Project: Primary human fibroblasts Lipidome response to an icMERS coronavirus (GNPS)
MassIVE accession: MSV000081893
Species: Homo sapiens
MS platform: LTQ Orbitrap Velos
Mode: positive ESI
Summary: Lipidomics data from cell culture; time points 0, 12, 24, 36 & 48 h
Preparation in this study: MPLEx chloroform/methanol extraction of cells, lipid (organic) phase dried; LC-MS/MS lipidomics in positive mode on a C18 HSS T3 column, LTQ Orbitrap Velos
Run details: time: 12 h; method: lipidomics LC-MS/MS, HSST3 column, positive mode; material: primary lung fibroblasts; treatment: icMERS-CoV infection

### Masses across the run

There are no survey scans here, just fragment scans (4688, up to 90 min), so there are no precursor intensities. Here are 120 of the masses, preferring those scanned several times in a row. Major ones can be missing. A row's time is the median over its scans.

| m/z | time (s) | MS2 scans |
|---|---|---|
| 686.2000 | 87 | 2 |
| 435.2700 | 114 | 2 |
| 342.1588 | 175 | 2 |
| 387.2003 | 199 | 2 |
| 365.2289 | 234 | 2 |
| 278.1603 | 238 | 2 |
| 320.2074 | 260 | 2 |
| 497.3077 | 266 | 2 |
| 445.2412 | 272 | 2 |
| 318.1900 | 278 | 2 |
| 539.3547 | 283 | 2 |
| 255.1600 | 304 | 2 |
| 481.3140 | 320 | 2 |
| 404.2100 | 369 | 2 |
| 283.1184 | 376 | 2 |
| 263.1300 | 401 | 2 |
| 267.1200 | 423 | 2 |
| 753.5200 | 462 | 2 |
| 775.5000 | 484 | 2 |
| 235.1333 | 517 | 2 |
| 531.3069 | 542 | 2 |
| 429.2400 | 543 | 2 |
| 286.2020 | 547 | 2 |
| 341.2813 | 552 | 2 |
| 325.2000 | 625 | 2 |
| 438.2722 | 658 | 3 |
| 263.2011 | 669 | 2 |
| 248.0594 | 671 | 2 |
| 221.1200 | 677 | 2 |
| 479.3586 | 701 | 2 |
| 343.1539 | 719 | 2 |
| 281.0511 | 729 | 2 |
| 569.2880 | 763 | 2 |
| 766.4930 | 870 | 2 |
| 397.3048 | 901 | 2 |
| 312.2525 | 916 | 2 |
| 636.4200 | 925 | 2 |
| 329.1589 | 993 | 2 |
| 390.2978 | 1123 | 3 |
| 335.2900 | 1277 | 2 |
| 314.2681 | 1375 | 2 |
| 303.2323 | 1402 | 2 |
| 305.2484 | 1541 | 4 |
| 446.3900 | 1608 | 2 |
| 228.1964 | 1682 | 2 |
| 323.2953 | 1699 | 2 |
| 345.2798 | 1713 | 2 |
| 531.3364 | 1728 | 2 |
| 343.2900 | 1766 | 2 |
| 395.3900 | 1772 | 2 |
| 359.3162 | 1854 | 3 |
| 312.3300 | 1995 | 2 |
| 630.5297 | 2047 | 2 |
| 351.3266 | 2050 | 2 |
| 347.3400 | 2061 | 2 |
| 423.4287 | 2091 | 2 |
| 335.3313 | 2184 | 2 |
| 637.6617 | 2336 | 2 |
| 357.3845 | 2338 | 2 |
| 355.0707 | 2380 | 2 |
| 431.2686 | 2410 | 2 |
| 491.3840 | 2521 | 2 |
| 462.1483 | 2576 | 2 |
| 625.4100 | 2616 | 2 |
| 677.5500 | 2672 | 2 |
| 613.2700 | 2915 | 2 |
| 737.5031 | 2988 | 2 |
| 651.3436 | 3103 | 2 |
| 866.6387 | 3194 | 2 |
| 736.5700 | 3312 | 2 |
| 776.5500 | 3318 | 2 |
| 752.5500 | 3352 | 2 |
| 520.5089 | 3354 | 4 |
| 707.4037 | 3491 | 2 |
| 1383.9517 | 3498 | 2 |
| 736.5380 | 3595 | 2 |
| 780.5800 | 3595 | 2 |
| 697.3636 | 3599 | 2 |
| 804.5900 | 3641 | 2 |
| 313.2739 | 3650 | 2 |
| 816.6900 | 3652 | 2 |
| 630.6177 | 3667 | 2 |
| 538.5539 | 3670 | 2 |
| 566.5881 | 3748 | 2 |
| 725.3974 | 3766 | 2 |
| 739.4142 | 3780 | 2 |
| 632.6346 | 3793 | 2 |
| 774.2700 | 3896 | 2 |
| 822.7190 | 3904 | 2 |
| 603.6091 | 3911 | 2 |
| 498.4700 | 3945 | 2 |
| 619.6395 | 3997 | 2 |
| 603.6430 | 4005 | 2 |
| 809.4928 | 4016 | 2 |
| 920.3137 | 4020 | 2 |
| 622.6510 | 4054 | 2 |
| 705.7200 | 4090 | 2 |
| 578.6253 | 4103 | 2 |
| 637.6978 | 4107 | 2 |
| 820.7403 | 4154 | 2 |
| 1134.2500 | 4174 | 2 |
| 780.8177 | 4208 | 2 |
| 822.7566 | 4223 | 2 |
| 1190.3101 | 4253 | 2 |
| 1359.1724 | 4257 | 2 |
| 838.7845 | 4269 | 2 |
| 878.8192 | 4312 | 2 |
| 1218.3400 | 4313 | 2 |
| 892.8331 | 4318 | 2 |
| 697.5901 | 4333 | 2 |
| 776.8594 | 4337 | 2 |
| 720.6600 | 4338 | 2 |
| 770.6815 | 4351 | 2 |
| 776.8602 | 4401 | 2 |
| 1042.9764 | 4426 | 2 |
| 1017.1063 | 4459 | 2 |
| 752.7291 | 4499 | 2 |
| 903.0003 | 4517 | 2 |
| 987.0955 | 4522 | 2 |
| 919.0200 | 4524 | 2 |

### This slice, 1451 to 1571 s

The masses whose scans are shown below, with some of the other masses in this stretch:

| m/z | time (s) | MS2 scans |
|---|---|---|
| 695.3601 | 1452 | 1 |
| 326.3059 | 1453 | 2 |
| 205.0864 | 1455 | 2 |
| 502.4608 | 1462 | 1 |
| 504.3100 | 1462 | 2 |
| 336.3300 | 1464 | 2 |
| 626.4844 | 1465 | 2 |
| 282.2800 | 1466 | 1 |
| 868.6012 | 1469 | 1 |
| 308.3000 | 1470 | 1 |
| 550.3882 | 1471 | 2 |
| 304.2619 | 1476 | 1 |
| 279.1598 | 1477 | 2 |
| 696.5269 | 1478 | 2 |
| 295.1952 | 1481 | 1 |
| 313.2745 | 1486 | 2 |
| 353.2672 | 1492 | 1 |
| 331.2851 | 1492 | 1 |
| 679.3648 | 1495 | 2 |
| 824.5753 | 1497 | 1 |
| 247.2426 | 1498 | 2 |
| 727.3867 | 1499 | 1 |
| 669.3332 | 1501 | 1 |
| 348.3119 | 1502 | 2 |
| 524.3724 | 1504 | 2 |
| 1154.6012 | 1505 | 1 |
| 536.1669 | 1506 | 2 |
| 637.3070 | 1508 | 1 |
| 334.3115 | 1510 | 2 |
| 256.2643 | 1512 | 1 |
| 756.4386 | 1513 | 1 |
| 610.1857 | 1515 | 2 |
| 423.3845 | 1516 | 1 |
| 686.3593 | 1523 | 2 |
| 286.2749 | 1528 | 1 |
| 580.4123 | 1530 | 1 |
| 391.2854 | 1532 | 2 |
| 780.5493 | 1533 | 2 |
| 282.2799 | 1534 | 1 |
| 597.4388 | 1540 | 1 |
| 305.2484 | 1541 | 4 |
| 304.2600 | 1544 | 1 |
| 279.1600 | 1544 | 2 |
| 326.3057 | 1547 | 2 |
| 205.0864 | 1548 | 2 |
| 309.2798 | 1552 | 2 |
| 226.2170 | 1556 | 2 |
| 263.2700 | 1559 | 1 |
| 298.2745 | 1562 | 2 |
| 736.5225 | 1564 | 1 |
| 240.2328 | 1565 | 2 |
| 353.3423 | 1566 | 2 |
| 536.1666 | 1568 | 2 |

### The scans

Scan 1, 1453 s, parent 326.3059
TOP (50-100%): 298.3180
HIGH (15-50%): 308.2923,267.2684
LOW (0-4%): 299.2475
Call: Ion formula C20H40NO2+; adduct and structure open. Some main peaks are unassigned, so the spectrum may be mixed.

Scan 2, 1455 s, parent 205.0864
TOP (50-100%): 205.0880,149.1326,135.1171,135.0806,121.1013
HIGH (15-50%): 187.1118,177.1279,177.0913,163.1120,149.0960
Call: Ion formula C12H13O3+; adduct and structure open. Estimated probability 0.94.
Fragment ions: 121.1013: C9H13+ loss of C3O3; 135.0806: C9H11O+ loss of C3H2O2; 149.0960: C10H13O+ loss of C2O2; 177.0913: C11H13O2+ loss of CO; 205.0880: precursor

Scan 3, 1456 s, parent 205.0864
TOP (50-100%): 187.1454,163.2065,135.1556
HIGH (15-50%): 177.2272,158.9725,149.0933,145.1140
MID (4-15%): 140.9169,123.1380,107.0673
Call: Ion formula C12H13O3+; adduct and structure open. A better scan would help confirm this. Some main peaks are unassigned, so the spectrum may be mixed.

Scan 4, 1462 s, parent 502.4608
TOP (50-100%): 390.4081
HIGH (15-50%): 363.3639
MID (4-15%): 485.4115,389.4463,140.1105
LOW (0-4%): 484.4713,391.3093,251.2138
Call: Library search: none. Formula candidates: C33H60NO2+ 0.74. If right, neutral C33H59NO2, [M+H]+. If C33H60NO2+: assigned ions: 390.4081 C27H52N+, 363.3639 C25H47O+.

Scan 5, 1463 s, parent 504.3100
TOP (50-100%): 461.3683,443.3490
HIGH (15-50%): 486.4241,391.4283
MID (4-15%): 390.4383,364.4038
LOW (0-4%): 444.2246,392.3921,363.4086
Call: Ion formula C23H48NNaO7P+; adduct and structure open. A better scan would help confirm this. Some main peaks are unassigned, so the spectrum may be mixed.

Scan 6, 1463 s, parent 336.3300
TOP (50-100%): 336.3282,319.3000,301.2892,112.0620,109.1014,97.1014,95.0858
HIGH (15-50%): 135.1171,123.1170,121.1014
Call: Ion formula probably C22H42NO+. Estimated probability 0.79.
Fragment ions: 95.0858: C7H11+; 97.1014: C7H13+; 109.1014: C8H13+; 121.1014: C9H13+; 123.1170: C9H15+; 135.1171: C10H15+; 301.2892: C22H37+ loss of H2O + NH3; 319.3000: C22H39O+ loss of NH3; 336.3282: precursor

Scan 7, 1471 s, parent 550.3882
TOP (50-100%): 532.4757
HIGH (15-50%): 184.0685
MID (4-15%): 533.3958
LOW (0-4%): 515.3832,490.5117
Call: Ion formula probably C28H57NO7P+. Some main peaks are unassigned, so the spectrum may be mixed.

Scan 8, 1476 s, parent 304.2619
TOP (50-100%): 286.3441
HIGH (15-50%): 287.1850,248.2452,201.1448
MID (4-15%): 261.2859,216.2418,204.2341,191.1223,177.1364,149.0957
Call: Ion formula probably C18H35NNaO+. This ion alone may not settle the call.

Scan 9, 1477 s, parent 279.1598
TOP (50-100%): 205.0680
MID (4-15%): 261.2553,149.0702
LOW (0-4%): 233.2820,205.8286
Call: Ion formula C16H23O4+; adduct and structure open. A better scan would help confirm this. Some main peaks are unassigned, so the spectrum may be mixed.

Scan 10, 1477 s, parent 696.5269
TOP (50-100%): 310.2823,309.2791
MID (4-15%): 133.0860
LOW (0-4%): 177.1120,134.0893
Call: Ion formula C36H74NO11+; adduct and structure open. Some main peaks are unassigned, so the spectrum may be mixed.

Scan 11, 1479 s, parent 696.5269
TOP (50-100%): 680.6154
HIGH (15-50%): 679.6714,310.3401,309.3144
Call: Ion formula C36H74NO11+; adduct and structure open. A better scan would help confirm this. Some main peaks are unassigned, so the spectrum may be mixed.

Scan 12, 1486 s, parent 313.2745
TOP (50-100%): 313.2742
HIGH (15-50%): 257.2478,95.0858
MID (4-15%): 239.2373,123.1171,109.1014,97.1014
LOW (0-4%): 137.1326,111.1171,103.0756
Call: Likely the lipid MG 16:0 (C19H38O4, [M+H-H2O]+). Estimated probability 0.74.
Fragment ions: 95.0858: C7H11+; 97.1014: C7H13+; 103.0756: C5H11O2+; 109.1014: C8H13+; 111.1171: C8H15+; 123.1171: C9H15+ loss of C10H22O3; 137.1326: C10H17+ loss of C9H20O3; 239.2373: C16H31O+ loss of C3H6O2; 257.2478: C16H33O2+ loss of C3H4O; 313.2742: precursor

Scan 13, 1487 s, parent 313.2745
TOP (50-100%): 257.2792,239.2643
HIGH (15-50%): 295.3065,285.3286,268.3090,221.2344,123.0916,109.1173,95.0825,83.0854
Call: Ion formula C19H37O3+; adduct and structure open. A better scan would help confirm this. Some main peaks are unassigned, so the spectrum may be mixed.

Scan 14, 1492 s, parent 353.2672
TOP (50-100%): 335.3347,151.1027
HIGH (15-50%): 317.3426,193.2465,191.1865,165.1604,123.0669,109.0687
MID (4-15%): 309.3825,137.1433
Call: Ion formula probably C19H38NaO4+. This ion alone may not settle the call.

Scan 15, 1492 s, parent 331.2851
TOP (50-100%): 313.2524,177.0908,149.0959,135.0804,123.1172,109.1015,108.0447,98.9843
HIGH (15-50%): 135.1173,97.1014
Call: Ion formula probably C19H39O4+. A better scan would help confirm this.

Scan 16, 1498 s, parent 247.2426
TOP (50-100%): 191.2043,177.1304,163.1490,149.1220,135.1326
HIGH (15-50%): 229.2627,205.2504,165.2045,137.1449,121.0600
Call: Ion formula C18H31+; adduct and structure open. A better scan would help confirm this. Some main peaks are unassigned, so the spectrum may be mixed.

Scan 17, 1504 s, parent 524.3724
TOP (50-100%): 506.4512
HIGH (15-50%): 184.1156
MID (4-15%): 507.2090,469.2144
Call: Ion formula C26H55NO7P+; adduct and structure open. A better scan would help confirm this. Some main peaks are unassigned, so the spectrum may be mixed.

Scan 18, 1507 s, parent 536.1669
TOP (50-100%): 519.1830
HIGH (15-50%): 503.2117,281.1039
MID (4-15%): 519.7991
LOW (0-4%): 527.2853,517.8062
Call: Reads as siloxane background ion. A better scan would help confirm this. Estimated probability 0.93.

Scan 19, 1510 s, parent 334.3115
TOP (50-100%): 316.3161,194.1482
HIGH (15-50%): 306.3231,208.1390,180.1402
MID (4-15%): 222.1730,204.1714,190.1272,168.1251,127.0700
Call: Ion formula C22H40NO+; adduct and structure open. A better scan would help confirm this. Some main peaks are unassigned, so the spectrum may be mixed.

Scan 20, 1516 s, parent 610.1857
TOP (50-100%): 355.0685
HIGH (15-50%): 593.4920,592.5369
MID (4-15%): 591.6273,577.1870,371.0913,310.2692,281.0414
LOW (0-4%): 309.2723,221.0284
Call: Reads as siloxane background ion. A better scan would help confirm this. Estimated probability 0.93.

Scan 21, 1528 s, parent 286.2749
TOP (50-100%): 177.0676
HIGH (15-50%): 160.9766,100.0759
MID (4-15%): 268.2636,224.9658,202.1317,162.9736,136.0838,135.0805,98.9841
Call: Ion C17H36NO2+, likely [M+H]+ of C17H35NO2; structure open.

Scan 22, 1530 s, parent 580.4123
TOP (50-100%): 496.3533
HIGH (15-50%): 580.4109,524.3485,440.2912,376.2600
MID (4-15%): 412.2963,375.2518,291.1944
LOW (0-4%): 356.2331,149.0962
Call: Ion formula probably C35H54N3O4+. Estimated probability 0.64.
Fragment ions: 291.1944: C18H27O3+; 375.2518: C23H35O4+; 376.2600: C21H34N3O3+; 412.2963: C25H38N3O2+ loss of C10H16O2; 440.2912: C26H38N3O3+ loss of C9H16O; 496.3533: C30H46N3O3+ loss of C5H8O; 524.3485: C31H46N3O4+ loss of C4H8; 580.4109: precursor

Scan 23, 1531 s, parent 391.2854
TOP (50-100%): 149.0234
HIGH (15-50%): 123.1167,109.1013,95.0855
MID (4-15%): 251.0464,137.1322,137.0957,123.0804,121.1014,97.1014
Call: Ion C24H39O4+, likely [M+H]+ of C24H38O4; structure open. A better scan would help confirm this. Estimated probability 0.78.
Fragment ions: 95.0855: C7H11+; 97.1014: C7H13+; 109.1013: C8H13+; 121.1014: C9H13+; 123.0804: C8H11O+; 123.1167: C9H15+; 137.0957: C9H13O+; 137.1322: C10H17+; 149.0234: C8H5O3+

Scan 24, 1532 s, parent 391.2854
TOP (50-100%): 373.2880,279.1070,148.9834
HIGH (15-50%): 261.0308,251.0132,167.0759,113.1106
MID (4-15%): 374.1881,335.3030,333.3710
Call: Ion formula probably C24H39O4+. A better scan would help confirm this. Some main peaks are unassigned, so the spectrum may be mixed.

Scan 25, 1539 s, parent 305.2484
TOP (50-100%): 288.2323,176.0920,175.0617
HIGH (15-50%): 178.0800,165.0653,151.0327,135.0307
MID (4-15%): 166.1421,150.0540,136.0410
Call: Ion formula C20H33O2+; adduct and structure open. A better scan would help confirm this. Some main peaks are unassigned, so the spectrum may be mixed.

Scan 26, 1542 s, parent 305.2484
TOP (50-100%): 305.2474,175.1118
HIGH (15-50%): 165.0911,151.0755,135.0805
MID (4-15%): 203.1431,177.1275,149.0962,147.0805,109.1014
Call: Ion formula probably C20H33O2+. Estimated probability 0.74.
Fragment ions: 109.1014: C8H13+ loss of C12H20O2; 135.0805: C9H11O+ loss of C11H22O; 147.0805: C10H11O+ loss of C10H22O; 149.0962: C10H13O+ loss of C10H20O; 151.0755: C9H11O2+ loss of C11H22; 165.0911: C10H13O2+ loss of C10H20; 175.1118: C12H15O+ loss of C8H18O; 177.1275: C12H17O+ loss of C8H16O; 203.1431: C14H19O+ loss of C6H14O; 305.2474: precursor

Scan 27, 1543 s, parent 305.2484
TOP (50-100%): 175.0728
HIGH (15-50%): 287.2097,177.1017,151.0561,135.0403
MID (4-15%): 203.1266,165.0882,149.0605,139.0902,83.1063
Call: Ion formula C20H33O2+; adduct and structure open. A better scan would help confirm this. Some main peaks are unassigned, so the spectrum may be mixed.

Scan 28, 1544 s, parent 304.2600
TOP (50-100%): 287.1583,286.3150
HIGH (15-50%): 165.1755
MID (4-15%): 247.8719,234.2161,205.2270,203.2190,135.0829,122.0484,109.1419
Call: Ion formula probably C18H35NNaO+. This ion alone may not settle the call. Some main peaks are unassigned, so the spectrum may be mixed.

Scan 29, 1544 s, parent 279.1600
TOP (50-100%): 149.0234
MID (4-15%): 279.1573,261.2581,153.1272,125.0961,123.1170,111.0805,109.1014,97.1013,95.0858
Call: Ion C16H23O4+, likely [M+H]+ of C16H22O4; structure open. Estimated probability 0.99.
Possible structures for C16H22O4 [M+H]+ (probability): Dibutyl phthalate, CCCCOC(=O)c1ccccc1C(=O)OCCCC (0.15); Diisobutyl phthalate, CC(C)COC(=O)c1ccccc1C(=O)OCC(C)C (0.09); MEHP, CCCCC(CC)COC(=O)c1ccccc1C(=O)O (0.05); other (0.71)
Fragment ions: 95.0858: C7H11+ loss of C9H12O4; 97.1013: C7H13+ loss of C9H10O4; 109.1014: C8H13+ loss of C8H10O4; 111.0805: C7H11O+ loss of C9H12O3; 123.1170: C9H15+ loss of C7H8O4; 125.0961: C8H13O+ loss of C8H10O3; 149.0234: C8H5O3+ loss of C8H18O; 153.1272: C10H17O+ loss of C6H6O3; 279.1573: precursor

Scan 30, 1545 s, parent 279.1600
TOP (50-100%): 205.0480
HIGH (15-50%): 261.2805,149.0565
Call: Ion formula C16H23O4+; adduct and structure open. A better scan would help confirm this. Some main peaks are unassigned, so the spectrum may be mixed.

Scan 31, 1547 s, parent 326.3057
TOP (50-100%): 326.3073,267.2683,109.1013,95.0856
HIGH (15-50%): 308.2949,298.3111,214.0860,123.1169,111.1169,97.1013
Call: Ion C20H40NO2+, likely [M+H]+ of C20H39NO2; structure open. Estimated probability 0.95.
Possible structures for C20H39NO2 [M+H]+ (probability): N-(2-oxoethyl)octadecanamide, CCCCCCCCCCCCCCCCCC(=O)NCC=O (0.24); other (0.76)
Fragment ions: 95.0856: C7H11+; 97.1013: C7H13+; 109.1013: C8H13+; 111.1169: C8H15+; 123.1169: C9H15+; 267.2683: C18H35O+ loss of C2H5NO; 298.3111: C19H40NO+ loss of CO; 308.2949: C20H38NO+ loss of H2O; 326.3073: precursor

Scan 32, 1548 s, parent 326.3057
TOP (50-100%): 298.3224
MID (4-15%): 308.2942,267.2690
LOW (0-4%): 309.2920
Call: Ion formula probably C20H40NO2+. A better scan would help confirm this. Some main peaks are unassigned, so the spectrum may be mixed.

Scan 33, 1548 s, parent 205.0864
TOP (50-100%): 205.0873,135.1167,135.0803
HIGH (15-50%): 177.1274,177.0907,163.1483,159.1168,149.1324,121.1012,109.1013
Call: Ion formula C12H13O3+; adduct and structure open.

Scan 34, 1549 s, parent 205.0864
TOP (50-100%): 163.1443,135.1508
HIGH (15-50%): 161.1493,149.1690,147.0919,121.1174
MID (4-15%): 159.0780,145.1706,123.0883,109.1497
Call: Ion formula C12H13O3+; adduct and structure open. A better scan would help confirm this. Some main peaks are unassigned, so the spectrum may be mixed.

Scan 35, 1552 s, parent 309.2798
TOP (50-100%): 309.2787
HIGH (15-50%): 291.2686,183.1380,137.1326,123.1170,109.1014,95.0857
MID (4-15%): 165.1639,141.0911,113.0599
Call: Ion formula C20H37O2+; adduct and structure open. Estimated probability 1.00.
Fragment ions: 95.0857: C7H11+; 109.1014: C8H13+; 113.0599: C6H9O2+ loss of C14H28; 123.1170: C9H15+ loss of C11H22O2; 137.1326: C10H17+ loss of C10H20O2; 141.0911: C8H13O2+ loss of C12H24; 165.1639: C12H21+ loss of C8H16O2; 183.1380: C11H19O2+ loss of C9H18; 291.2686: C20H35O+ loss of H2O; 309.2787: precursor

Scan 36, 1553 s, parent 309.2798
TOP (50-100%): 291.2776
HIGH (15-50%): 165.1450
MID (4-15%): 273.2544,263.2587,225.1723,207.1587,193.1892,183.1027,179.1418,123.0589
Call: Ion formula C20H37O2+; adduct and structure open. A better scan would help confirm this. Some main peaks are unassigned, so the spectrum may be mixed.

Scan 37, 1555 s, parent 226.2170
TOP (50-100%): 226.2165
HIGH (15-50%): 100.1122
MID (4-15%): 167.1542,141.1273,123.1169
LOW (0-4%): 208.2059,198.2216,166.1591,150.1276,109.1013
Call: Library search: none. No confident formula. Mass differences fit CO to 198.2216. Low-mass fragments fit 100.1122 C6H14N+.

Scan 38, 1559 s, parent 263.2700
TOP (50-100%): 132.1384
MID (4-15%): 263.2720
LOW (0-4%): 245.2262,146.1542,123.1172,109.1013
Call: Ion formula probably C14H35N2O2+. Estimated probability 0.74.
Fragment ions: 132.1384: C7H18NO+ loss of C7H17NO; 263.2720: precursor

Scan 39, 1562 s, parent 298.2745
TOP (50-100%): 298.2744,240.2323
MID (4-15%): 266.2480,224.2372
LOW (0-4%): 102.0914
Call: Ion C18H36NO2+, likely [M+H]+ of C18H35NO2; structure open. Estimated probability 0.71.
Fragment ions: 224.2372: C15H30N+ loss of C3H6O2; 240.2323: C15H30NO+ loss of C3H6O; 266.2480: C17H32NO+ loss of CH4O; 298.2744: precursor

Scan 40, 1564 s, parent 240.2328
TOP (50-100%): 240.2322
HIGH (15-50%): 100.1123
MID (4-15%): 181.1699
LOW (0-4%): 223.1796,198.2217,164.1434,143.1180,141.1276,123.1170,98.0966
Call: Ion formula probably C15H30NO+. Estimated probability 0.64.
Fragment ions: 100.1123: C6H14N+ loss of C9H16O; 123.1170: C9H15+ loss of C6H15NO; 141.1276: C9H17O+ loss of C6H13N; 198.2217: C13H28N+ loss of C2H2O; 240.2322: precursor

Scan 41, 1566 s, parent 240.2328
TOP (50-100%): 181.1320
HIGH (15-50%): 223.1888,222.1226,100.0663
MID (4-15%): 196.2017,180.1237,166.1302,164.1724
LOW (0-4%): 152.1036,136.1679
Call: Ion formula probably C15H30NO+. A better scan would help confirm this. Some main peaks are unassigned, so the spectrum may be mixed.

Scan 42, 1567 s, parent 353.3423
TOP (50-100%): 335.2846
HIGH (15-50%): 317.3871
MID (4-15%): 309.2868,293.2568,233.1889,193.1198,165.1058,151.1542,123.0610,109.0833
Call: Ion formula C23H45O2+; adduct and structure open. A better scan would help confirm this. Some main peaks are unassigned, so the spectrum may be mixed.

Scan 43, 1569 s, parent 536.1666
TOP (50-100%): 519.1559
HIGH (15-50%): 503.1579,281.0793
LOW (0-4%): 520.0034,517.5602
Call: Reads as siloxane background ion. A better scan would help confirm this. Estimated probability 0.93.

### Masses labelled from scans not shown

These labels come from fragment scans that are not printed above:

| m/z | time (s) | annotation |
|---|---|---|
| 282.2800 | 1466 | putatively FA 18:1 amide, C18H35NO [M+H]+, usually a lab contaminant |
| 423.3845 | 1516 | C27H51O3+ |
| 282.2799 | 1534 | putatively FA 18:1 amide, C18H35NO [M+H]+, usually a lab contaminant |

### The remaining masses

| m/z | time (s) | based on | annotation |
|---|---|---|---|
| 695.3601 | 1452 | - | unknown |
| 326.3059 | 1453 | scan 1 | probably C20H40NO2+ (the spectrum may be mixed) |
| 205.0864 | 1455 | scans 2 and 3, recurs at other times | C12H13O3+ (perhaps background, or a peak's tail) |
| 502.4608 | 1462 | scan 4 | unknown |
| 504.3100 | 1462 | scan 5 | probably C23H48NNaO7P+ (the spectrum may be mixed) |
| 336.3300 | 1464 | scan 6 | tentatively C22H42NO+ |
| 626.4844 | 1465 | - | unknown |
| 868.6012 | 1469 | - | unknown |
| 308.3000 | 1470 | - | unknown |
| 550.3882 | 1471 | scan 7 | tentatively C28H57NO7P+ (the spectrum may be mixed) |
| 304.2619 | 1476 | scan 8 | tentatively C18H35NNaO+ |
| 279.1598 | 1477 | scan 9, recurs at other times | probably C16H23O4+ (the spectrum may be mixed) (perhaps background, or a peak's tail) |
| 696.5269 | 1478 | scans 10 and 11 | probably C36H74NO11+ (the spectrum may be mixed) |
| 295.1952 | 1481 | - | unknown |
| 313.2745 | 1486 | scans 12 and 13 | likely MG 16:0, C19H38O4 [M+H-H2O]+ |
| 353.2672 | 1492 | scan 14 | tentatively C19H38NaO4+ |
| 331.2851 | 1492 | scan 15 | tentatively C19H39O4+ |
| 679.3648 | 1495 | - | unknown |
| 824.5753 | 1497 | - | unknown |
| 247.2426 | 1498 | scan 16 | probably C18H31+ (the spectrum may be mixed) |
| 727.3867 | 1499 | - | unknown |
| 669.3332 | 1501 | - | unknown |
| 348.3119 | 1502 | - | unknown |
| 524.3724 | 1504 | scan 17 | probably C26H55NO7P+ (the spectrum may be mixed) |
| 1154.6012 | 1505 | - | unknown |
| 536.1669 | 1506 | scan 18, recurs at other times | probably a siloxane background ion (perhaps background, or a peak's tail) |
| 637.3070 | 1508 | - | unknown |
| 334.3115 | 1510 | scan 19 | probably C22H40NO+ (the spectrum may be mixed) |
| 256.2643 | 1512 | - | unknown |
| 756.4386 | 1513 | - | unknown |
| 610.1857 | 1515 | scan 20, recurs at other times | probably a siloxane background ion (perhaps background, or a peak's tail) |
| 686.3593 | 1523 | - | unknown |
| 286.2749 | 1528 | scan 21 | probably C17H35NO2 [M+H]+ |
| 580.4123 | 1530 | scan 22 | tentatively C35H54N3O4+ |
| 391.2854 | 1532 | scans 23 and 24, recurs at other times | probably C24H38O4 [M+H]+ (perhaps background, or a peak's tail) |
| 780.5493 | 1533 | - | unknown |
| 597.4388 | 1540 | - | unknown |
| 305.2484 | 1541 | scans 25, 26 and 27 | probably C20H33O2+ (the spectrum may be mixed) |
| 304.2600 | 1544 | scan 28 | tentatively C18H35NNaO+ (the spectrum may be mixed) |
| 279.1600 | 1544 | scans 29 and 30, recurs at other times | probably C16H22O4 [M+H]+ (perhaps background, or a peak's tail) |
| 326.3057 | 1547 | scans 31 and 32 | probably C20H39NO2 [M+H]+ |
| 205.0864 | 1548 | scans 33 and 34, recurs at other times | probably C12H13O3+ (perhaps background, or a peak's tail) |
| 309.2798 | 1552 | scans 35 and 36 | C20H37O2+ |
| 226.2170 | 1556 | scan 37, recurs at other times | unknown (perhaps background, or a peak's tail) |
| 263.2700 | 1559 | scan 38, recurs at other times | tentatively C14H35N2O2+ (perhaps background, or a peak's tail) |
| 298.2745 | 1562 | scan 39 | probably C18H35NO2 [M+H]+ |
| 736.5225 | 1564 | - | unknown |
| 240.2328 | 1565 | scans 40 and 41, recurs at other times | tentatively C15H30NO+ (perhaps background, or a peak's tail) |
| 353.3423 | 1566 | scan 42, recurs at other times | probably C23H45O2+ (the spectrum may be mixed) (perhaps background, or a peak's tail) |
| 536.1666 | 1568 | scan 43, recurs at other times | probably a siloxane background ion (perhaps background, or a peak's tail) |